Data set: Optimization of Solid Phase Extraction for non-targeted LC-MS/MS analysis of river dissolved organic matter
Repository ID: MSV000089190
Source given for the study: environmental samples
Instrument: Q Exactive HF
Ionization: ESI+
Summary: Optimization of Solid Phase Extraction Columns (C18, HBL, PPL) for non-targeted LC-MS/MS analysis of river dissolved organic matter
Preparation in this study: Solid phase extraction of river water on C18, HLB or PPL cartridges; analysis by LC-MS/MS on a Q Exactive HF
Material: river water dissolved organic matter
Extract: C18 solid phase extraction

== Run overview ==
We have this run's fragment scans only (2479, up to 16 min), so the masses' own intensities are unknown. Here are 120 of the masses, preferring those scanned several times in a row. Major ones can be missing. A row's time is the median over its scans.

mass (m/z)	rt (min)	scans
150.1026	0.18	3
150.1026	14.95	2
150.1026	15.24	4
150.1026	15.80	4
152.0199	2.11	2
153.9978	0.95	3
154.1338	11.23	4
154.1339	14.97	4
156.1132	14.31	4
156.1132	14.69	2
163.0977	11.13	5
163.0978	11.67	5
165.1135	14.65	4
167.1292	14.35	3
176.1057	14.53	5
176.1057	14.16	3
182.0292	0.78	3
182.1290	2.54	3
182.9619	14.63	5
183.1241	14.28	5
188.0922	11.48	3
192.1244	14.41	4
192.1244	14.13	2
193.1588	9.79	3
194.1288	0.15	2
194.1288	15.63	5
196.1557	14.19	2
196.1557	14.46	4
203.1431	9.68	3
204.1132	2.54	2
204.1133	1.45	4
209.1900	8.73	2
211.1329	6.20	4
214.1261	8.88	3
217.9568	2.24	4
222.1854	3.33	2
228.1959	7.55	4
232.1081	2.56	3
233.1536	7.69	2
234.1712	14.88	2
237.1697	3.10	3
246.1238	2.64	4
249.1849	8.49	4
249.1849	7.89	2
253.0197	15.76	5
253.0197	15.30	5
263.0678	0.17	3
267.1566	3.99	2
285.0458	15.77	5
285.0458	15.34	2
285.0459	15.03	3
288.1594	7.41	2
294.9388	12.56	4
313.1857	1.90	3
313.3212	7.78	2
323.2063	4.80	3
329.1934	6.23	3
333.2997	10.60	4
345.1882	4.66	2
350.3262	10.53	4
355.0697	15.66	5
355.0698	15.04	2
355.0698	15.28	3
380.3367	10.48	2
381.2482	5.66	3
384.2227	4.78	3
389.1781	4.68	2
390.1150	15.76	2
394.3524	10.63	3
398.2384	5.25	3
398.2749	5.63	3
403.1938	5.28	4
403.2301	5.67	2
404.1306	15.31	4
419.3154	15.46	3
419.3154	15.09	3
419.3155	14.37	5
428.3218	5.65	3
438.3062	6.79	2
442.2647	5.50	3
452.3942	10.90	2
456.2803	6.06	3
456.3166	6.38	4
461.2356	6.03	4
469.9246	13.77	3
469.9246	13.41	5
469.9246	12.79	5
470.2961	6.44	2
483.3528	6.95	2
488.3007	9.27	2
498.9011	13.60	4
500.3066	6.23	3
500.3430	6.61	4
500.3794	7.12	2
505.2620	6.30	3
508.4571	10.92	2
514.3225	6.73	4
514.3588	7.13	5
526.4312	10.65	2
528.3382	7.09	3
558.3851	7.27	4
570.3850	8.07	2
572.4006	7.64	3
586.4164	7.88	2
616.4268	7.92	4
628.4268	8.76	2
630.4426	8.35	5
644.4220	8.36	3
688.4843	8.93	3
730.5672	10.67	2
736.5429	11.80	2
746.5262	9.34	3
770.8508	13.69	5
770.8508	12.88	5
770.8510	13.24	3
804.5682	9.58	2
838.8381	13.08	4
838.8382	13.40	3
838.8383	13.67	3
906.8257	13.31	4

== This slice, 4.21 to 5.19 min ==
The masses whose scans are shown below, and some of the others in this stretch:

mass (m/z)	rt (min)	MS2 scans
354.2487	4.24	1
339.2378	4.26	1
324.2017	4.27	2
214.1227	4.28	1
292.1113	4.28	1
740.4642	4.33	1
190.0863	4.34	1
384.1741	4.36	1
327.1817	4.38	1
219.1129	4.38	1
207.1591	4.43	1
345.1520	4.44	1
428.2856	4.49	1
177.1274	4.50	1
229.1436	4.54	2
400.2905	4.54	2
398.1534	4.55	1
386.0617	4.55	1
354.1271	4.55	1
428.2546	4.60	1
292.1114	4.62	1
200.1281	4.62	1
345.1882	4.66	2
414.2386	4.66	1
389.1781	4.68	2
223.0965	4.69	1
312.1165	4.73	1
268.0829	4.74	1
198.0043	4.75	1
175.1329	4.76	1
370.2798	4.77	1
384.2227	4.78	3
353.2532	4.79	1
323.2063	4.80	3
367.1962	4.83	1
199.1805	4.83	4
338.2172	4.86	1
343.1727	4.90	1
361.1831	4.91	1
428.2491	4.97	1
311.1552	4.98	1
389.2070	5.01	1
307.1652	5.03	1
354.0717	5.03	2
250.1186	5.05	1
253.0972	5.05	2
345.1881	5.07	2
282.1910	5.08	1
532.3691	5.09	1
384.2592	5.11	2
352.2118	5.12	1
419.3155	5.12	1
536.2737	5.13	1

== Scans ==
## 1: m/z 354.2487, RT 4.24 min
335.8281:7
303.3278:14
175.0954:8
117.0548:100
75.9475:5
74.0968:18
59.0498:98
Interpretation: C16H36NO7+; most likely C16H32O7 as [M+NH4]+. No structure assigned. Estimated probability 0.94.
Assigned peaks:
- m/z 117.0548 C5H9O3+
- m/z 59.0498 C3H7O+
Possible structures for C16H32O7 [M+NH4]+ (probability):
- COCCOCCOCCOCCOCCC(=O)OC(C)(C)C (0.18)
- other (0.82)

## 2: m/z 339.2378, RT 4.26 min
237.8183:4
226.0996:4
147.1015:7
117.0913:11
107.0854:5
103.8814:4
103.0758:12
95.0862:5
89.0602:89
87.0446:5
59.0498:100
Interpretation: C16H35O7+; most likely C16H34O7 as [M+H]+. No structure assigned. Estimated probability 0.97.
Assigned peaks:
- m/z 147.1015 C7H15O3+
- m/z 117.0913 C6H13O2+
- m/z 107.0854 C8H11+
- m/z 103.0758 C5H11O2+
- m/z 95.0862 C7H11+
- m/z 89.0602 C4H9O2+
- m/z 87.0446 C4H7O2+
- m/z 59.0498 C3H7O+

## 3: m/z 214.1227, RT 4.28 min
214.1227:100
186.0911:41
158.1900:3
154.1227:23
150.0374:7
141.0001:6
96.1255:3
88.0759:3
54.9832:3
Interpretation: C14H16NO+; most likely C14H15NO as [M+H]+. No structure assigned. Estimated probability 0.87.
Assigned peaks:
- m/z 214.1227 C14H16NO+ (precursor)
- m/z 186.0911 C12H12NO+ loss of C2H4
- m/z 88.0759 C4H10NO+

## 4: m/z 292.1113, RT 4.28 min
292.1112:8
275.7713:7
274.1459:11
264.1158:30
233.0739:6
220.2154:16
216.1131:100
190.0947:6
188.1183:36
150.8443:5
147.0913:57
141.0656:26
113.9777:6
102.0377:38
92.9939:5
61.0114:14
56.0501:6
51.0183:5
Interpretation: C14H18N3O2S+; most likely C14H17N3O2S as [M+H]+. No structure assigned. Estimated probability 0.72.
Assigned peaks:
- m/z 292.1112 C14H18N3O2S+ (precursor)
- m/z 233.0739 C12H13N2OS+ loss of C2H5NO
- m/z 216.1131 C12H14N3O+ loss of C2H4OS
- m/z 188.1183 C11H14N3+
- m/z 147.0913 C9H11N2+
- m/z 141.0656 C6H9N2O2+
- m/z 102.0377 C4H8NS+
- m/z 61.0114 C2H5S+
- m/z 56.0501 C3H6N+

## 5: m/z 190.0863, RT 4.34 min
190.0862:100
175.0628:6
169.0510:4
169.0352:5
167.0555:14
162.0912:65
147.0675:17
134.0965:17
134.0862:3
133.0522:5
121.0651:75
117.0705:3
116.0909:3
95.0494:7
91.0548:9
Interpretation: The ion is C11H12NO2+. Estimated probability 1.00.
Assigned peaks:
- m/z 190.0862 C11H12NO2+ (precursor)
- m/z 162.0912 C10H12NO+ loss of CO
- m/z 147.0675 C9H9NO+•
- m/z 134.0965 C9H12N+ loss of C2O2
- m/z 121.0651 C8H9O+ loss of C3H3NO
- m/z 117.0705 C9H9+ loss of C2H3NO2
- m/z 95.0494 C6H7O+ loss of C5H5NO
- m/z 91.0548 C7H7+ loss of C4H5NO2

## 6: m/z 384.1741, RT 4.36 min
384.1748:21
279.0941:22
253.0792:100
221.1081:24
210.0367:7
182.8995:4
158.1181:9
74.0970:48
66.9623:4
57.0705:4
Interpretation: Tentative: Quetiapine (C21H25N3O2S, [M+H]+), OCCOCCN1CCN(C2=Nc3ccccc3Sc3ccccc32)CC1, or a close isomer.
Assigned peaks:
- m/z 384.1748 C21H26N3O2S+ (precursor)
- m/z 253.0792 C15H13N2S+
- m/z 221.1081 C15H13N2+
- m/z 210.0367 C13H8NS+
- m/z 158.1181 C8H16NO2+

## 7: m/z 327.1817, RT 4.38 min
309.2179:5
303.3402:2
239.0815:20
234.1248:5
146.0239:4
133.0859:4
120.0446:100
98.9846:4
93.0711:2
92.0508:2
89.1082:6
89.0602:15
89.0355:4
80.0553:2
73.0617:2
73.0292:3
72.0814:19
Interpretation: C18H23N4O2+; most likely C18H22N4O2 as [M+H]+. No structure assigned. Estimated probability 0.94.
Assigned peaks:
- m/z 239.0815 C14H11N2O2+ loss of C4H12N2
- m/z 234.1248 C12H16N3O2+ loss of C6H7N
- m/z 120.0446 C7H6NO+
- m/z 89.1082 C4H13N2+
- m/z 72.0814 C4H10N+

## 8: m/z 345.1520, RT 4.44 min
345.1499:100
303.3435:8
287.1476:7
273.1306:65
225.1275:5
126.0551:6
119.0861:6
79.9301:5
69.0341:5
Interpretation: Fragments with one fitting formula: 126.0551 C6H8NO2+, 119.0861 C9H11+. Candidate ion formulas, none certain: C20H25O3S+, score 0.28. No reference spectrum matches.

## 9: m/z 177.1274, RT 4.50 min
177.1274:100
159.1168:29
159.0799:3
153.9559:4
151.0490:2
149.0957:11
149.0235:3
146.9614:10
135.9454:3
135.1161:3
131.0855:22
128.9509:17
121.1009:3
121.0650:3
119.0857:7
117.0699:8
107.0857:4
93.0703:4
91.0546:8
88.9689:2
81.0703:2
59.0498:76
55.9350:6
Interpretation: The ion is C12H17O+. Estimated probability 0.99.
Assigned peaks:
- m/z 177.1274 C12H17O+ (precursor)
- m/z 159.1168 C12H15+ loss of H2O
- m/z 149.0957 C10H13O+ loss of C2H4
- m/z 131.0855 C10H11+ loss of C2H6O
- m/z 121.0650 C8H9O+ loss of C4H8
- m/z 119.0857 C9H11+ loss of C3H6O
- m/z 117.0699 C9H9+ loss of C3H8O
- m/z 107.0857 C8H11+ loss of C4H6O
- m/z 93.0703 C7H9+ loss of C5H8O
- m/z 91.0546 C7H7+ loss of C5H10O
- m/z 59.0498 C3H7O+

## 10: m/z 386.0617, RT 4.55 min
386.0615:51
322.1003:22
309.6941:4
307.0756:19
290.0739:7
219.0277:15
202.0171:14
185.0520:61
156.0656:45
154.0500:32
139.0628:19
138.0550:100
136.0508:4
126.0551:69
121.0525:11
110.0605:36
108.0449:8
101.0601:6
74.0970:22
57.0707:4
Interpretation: C15H14F2N3O5S+; most likely C15H13F2N3O5S as [M+H]+. No structure assigned. Estimated probability 0.95.
Assigned peaks:
- m/z 386.0615 C15H14F2N3O5S+ (precursor)
- m/z 322.1003 C15H14F2N3O3+ loss of O2S
- m/z 290.0739 C14H10F2N3O2+ loss of CH4O3S
- m/z 219.0277 C12H8FOS+
- m/z 202.0171 C7H8NO4S+
- m/z 139.0628 C7H9NO2+•
- m/z 138.0550 C7H8NO2+
- m/z 136.0508 C6H6N3O+
- m/z 126.0551 C6H8NO2+
- m/z 121.0525 C7H7NO+•
- m/z 101.0601 C5H9O2+
- m/z 57.0707 C4H9+
Possible structures for C15H13F2N3O5S [M+H]+ (probability):
- COc1c(CS(=O)(=O)c2nc3ccc(OC(F)F)cc3[nH]2)[nH]ccc1=O (in silico) (0.18)
- other (0.82)

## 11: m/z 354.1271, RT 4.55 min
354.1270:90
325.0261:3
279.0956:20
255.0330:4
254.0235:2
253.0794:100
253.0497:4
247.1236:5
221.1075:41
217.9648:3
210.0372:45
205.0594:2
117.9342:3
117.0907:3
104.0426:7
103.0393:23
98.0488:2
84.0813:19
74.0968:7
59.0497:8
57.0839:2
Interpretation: C19H20N3O2S+; most likely C19H19N3O2S as [M+H]+. No structure assigned. Estimated probability 0.97.
Assigned peaks:
- m/z 354.1270 C19H20N3O2S+ (precursor)
- m/z 279.0956 C17H15N2S+ loss of C2H5NO2
- m/z 253.0794 C15H13N2S+
- m/z 247.1236 C17H15N2+
- m/z 221.1075 C15H13N2+
- m/z 210.0372 C13H8NS+
- m/z 84.0813 C5H10N+
- m/z 74.0968 C4H12N+
- m/z 59.0497 C3H7O+
Possible structures for C19H19N3O2S [M+H]+ (probability):
- O=C(O)CN1CCN(C2=Nc3ccccc3Sc3ccccc32)CC1 (in silico) (0.20)
- other (0.80)

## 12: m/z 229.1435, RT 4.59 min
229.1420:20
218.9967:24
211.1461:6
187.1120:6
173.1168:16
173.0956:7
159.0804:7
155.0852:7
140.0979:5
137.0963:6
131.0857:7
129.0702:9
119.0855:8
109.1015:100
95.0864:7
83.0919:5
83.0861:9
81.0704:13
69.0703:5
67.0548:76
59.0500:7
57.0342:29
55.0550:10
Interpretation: C12H21O4+; most likely C12H20O4 as [M+H]+. No structure assigned. Estimated probability 0.94.
Assigned peaks:
- m/z 229.1420 C12H21O4+ (precursor)
- m/z 173.1168 C9H17O3+ loss of C3H4O
- m/z 159.0804 C11H11O+
- m/z 137.0963 C9H13O+ loss of C3H8O3
- m/z 131.0857 C10H11+
- m/z 129.0702 C10H9+
- m/z 119.0855 C9H11+
- m/z 109.1015 C8H13+
- m/z 95.0864 C7H11+
- m/z 83.0861 C6H11+
- m/z 81.0704 C6H9+
- m/z 69.0703 C5H9+
- m/z 67.0548 C5H7+
- m/z 59.0500 C3H7O+
- m/z 57.0342 C3H5O+
- m/z 55.0550 C4H7+

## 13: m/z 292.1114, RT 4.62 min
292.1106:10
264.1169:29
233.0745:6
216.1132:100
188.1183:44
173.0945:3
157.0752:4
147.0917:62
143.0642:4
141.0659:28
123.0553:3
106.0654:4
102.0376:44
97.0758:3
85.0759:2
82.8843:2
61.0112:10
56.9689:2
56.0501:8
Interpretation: C14H18N3O2S+; most likely C14H17N3O2S as [M+H]+. No structure assigned. Estimated probability 0.74.
Assigned peaks:
- m/z 292.1106 C14H18N3O2S+ (precursor)
- m/z 264.1169 C13H18N3OS+ loss of CO
- m/z 233.0745 C12H13N2OS+ loss of C2H5NO
- m/z 216.1132 C12H14N3O+ loss of C2H4OS
- m/z 188.1183 C11H14N3+
- m/z 147.0917 C9H11N2+
- m/z 143.0642 C6H11N2S+
- m/z 141.0659 C6H9N2O2+
- m/z 106.0654 C7H8N+
- m/z 102.0376 C4H8NS+
- m/z 61.0112 C2H5S+
- m/z 56.0501 C3H6N+

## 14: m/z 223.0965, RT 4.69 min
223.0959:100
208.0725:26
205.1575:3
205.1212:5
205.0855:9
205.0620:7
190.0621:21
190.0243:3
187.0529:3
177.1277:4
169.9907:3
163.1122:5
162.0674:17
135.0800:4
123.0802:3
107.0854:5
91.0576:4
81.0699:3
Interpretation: C12H15O4+; most likely C12H14O4 as [M+H]+. No structure assigned. Estimated probability 0.88.
Assigned peaks:
- m/z 223.0959 C12H15O4+ (precursor)
- m/z 208.0725 C11H12O4+•
- m/z 205.0855 C12H13O3+ loss of H2O
- m/z 190.0621 C11H10O3+•
- m/z 162.0674 C10H10O2+•
- m/z 135.0800 C9H11O+ loss of C3H4O3
- m/z 123.0802 C8H11O+
- m/z 107.0854 C8H11+
- m/z 81.0699 C6H9+

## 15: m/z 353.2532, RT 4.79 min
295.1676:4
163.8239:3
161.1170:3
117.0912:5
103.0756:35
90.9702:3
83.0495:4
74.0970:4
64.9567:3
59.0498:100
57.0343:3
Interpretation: [M+H]+ of C17H36O7; a weak lead is CC(O)COC(C)COC(C)COC(C)COC(C)COC(C)O or something close to it. Estimated probability 0.51.
Assigned peaks:
- m/z 117.0912 C6H13O2+
- m/z 103.0756 C5H11O2+
- m/z 59.0498 C3H7O+
Possible structures for C17H36O7 [M+H]+ (probability):
- CC(O)COC(C)COC(C)COC(C)COC(C)COC(C)O (0.08)
- CC(O)COC(C)COC(C)COC(C)COC(C)COCCO (in silico) (0.08)
- CC(CO)OCC(C)OCC(C)OCC(C)OCC(C)OCCO (in silico) (0.05)
- other (0.79)

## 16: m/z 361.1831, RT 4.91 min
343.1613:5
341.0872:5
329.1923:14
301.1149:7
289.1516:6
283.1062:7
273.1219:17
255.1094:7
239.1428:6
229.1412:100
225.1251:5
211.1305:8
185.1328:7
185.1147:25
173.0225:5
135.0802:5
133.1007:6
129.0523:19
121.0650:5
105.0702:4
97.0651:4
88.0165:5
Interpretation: Losses from the precursor: C5H8O4 to 229.1412. Fragments with one fitting formula: 135.0802 C9H11O+. Candidate ion formulas, none certain: C15H30NaO8+, score 0.09. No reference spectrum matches.

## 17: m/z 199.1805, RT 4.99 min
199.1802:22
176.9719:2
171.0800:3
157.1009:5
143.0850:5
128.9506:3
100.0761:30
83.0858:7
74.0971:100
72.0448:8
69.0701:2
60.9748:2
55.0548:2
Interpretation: C11H23N2O+; most likely C11H22N2O as [M+H]+. No structure assigned. Estimated probability 0.95.
Assigned peaks:
- m/z 199.1802 C11H23N2O+ (precursor)
- m/z 100.0761 C5H10NO+ loss of C6H13N
- m/z 83.0858 C6H11+
- m/z 74.0971 C4H12N+
- m/z 72.0448 C3H6NO+
Possible structures for C11H22N2O [M+H]+ (probability):
- 3-cyclohexyl-1,1-diethylurea, CCN(CC)C(=O)NC1CCCCC1 (0.20)
- other (0.80)

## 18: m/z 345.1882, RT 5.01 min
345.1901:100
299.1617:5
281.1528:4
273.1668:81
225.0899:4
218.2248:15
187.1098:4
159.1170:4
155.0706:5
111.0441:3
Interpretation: C15H30NaO7+; most likely C15H30O7 as [M+Na]+. No structure assigned. This ion alone may not settle the call. Estimated probability 0.91.
Assigned peaks:
- m/z 345.1901 C15H30NaO7+ (precursor)
- m/z 273.1668 C12H26NaO5+ loss of C3H4O2
- m/z 159.1170 C12H15+
- m/z 155.0706 C8H11O3+

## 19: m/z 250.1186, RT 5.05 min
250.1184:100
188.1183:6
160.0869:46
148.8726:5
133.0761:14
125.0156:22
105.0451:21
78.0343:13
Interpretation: C12H16N3O3+; most likely C12H15N3O3 as [M+H]+. No structure assigned. Estimated probability 0.74.
Assigned peaks:
- m/z 250.1184 C12H16N3O3+ (precursor)
- m/z 188.1183 C11H14N3+ loss of CH2O3
- m/z 160.0869 C9H10N3+ loss of C3H6O3
- m/z 133.0761 C8H9N2+
- m/z 105.0451 C6H5N2+
- m/z 78.0343 C5H4N+
Possible structures for C12H15N3O3 [M+H]+ (probability):
- CCOC(=O)N1N=C(C)CC1(O)c1cccnc1 (0.12)
- 2-[(3-cyclobutylpyrazine-2-carbonyl)amino]propanoic acid, CC(NC(=O)c1nccnc1C1CCC1)C(=O)O (0.03)
- other (0.85)

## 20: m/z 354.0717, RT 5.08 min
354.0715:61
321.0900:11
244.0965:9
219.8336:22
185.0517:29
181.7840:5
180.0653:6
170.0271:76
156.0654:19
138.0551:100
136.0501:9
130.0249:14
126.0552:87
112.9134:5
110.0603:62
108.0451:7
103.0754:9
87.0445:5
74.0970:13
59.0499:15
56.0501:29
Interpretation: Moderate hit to 4'-O-Demethyl pantoprazole sulfide, COc1c(CSc2nc3ccc(OC(F)F)cc3[nH]2)[nH]ccc1=O; C15H13F2N3O3S as [M+H]+. The formula is firmer than the structure.
Assigned peaks:
- m/z 354.0715 C15H14F2N3O3S+ (precursor)
- m/z 170.0271 C7H8NO2S+
- m/z 138.0551 C7H8NO2+
- m/z 126.0552 C6H8NO2+
- m/z 110.0603 C6H8NO+

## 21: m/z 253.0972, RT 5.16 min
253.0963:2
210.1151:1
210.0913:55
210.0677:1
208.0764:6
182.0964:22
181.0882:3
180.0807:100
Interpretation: Level 2: Carbamazepine-10,11-epoxide | C15H12N2O2 | [M+H]+ | NC(=O)N1c2ccccc2C2OC2c2ccccc21 Ambiguous: 2-Hydroxycarbamazepine (NC(=O)N1c2ccccc2C=Cc2cc(O)ccc21) fits too.
Assigned peaks:
- m/z 253.0963 C15H13N2O2+ (precursor)
- m/z 210.0913 C14H12NO+ loss of HNCO
- m/z 208.0764 C14H10NO+ loss of CH3NO
- m/z 182.0964 C13H12N+ loss of C2HNO2
- m/z 180.0807 C13H10N+ loss of C2H3NO2

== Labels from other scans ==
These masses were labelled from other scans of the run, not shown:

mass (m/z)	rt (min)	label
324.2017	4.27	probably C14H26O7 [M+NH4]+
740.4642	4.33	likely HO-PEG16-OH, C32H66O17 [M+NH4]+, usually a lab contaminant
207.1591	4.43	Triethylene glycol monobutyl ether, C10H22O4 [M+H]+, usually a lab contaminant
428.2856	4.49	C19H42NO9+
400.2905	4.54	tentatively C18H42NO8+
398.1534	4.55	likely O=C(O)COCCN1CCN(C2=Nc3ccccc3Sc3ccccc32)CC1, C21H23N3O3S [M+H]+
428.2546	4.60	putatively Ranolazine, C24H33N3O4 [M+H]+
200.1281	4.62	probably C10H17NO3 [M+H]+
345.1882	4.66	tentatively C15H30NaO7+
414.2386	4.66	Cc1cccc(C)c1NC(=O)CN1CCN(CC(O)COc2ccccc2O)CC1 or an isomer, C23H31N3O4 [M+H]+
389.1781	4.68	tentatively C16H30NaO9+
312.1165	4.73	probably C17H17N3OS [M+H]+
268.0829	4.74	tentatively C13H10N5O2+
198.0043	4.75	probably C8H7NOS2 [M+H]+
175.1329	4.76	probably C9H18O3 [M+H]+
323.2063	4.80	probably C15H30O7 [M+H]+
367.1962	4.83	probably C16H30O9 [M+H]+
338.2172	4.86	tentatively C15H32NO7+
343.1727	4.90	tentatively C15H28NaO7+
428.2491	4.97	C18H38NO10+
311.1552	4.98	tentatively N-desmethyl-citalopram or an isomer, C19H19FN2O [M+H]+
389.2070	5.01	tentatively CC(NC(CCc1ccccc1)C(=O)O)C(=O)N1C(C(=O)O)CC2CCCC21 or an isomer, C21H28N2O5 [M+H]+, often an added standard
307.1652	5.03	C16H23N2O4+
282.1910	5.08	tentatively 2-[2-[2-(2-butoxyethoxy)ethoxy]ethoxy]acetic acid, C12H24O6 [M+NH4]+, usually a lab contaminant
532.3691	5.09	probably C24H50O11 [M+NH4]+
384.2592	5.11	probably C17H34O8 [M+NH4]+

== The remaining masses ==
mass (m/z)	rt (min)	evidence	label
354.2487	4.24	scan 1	probably C16H32O7 [M+NH4]+
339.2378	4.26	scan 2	probably C16H34O7 [M+H]+
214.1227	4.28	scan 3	probably C14H15NO [M+H]+
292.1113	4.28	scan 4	probably C14H17N3O2S [M+H]+
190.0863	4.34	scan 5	C11H12NO2+
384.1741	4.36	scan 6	tentatively Quetiapine or an isomer, C21H25N3O2S [M+H]+
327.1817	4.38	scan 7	probably C18H22N4O2 [M+H]+
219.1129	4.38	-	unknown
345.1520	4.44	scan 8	unknown
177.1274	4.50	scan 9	C12H17O+
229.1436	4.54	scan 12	probably C12H20O4 [M+H]+
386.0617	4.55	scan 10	probably C15H13F2N3O5S [M+H]+
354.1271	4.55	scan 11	probably C19H19N3O2S [M+H]+
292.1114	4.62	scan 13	probably C14H17N3O2S [M+H]+
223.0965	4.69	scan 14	probably C12H14O4 [M+H]+
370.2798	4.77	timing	probably [M+NH4]+ of the molecule that gives 353.2532 (tentatively CC(O)COC(C)COC(C)COC(C)COC(C)COC(C)O or an isomer), usually a lab contaminant
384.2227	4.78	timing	probably [M+NH4]+ of the molecule that gives 367.1962 (C16H30O9)
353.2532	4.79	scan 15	tentatively CC(O)COC(C)COC(C)COC(C)COC(C)COC(C)O or an isomer, C17H36O7 [M+H]+, usually a lab contaminant
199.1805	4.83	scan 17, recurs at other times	probably C11H22N2O [M+H]+ (perhaps background, or a peak's tail)
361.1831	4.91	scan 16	unknown
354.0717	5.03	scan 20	tentatively 4'-O-Demethyl pantoprazole sulfide or an isomer, C15H13F2N3O3S [M+H]+
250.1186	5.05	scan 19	probably C12H15N3O3 [M+H]+
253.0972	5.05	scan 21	putatively Carbamazepine-10,11-epoxide or an isomer, C15H12N2O2 [M+H]+
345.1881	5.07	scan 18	probably C15H30O7 [M+Na]+
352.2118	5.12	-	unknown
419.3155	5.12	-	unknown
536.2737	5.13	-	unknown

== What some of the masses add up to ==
- At 4.79 min, 2 masses probably come from one molecule, tentatively CC(O)COC(C)COC(C)COC(C)COC(C)COC(C)O or an isomer (C17H36O7), usually a lab contaminant: 353.2532 [M+H]+ and 370.2798 [M+NH4]+.
- At 4.83 min, 2 masses probably come from one molecule, C16H30O9: 367.1962 [M+H]+ and 384.2227 [M+NH4]+.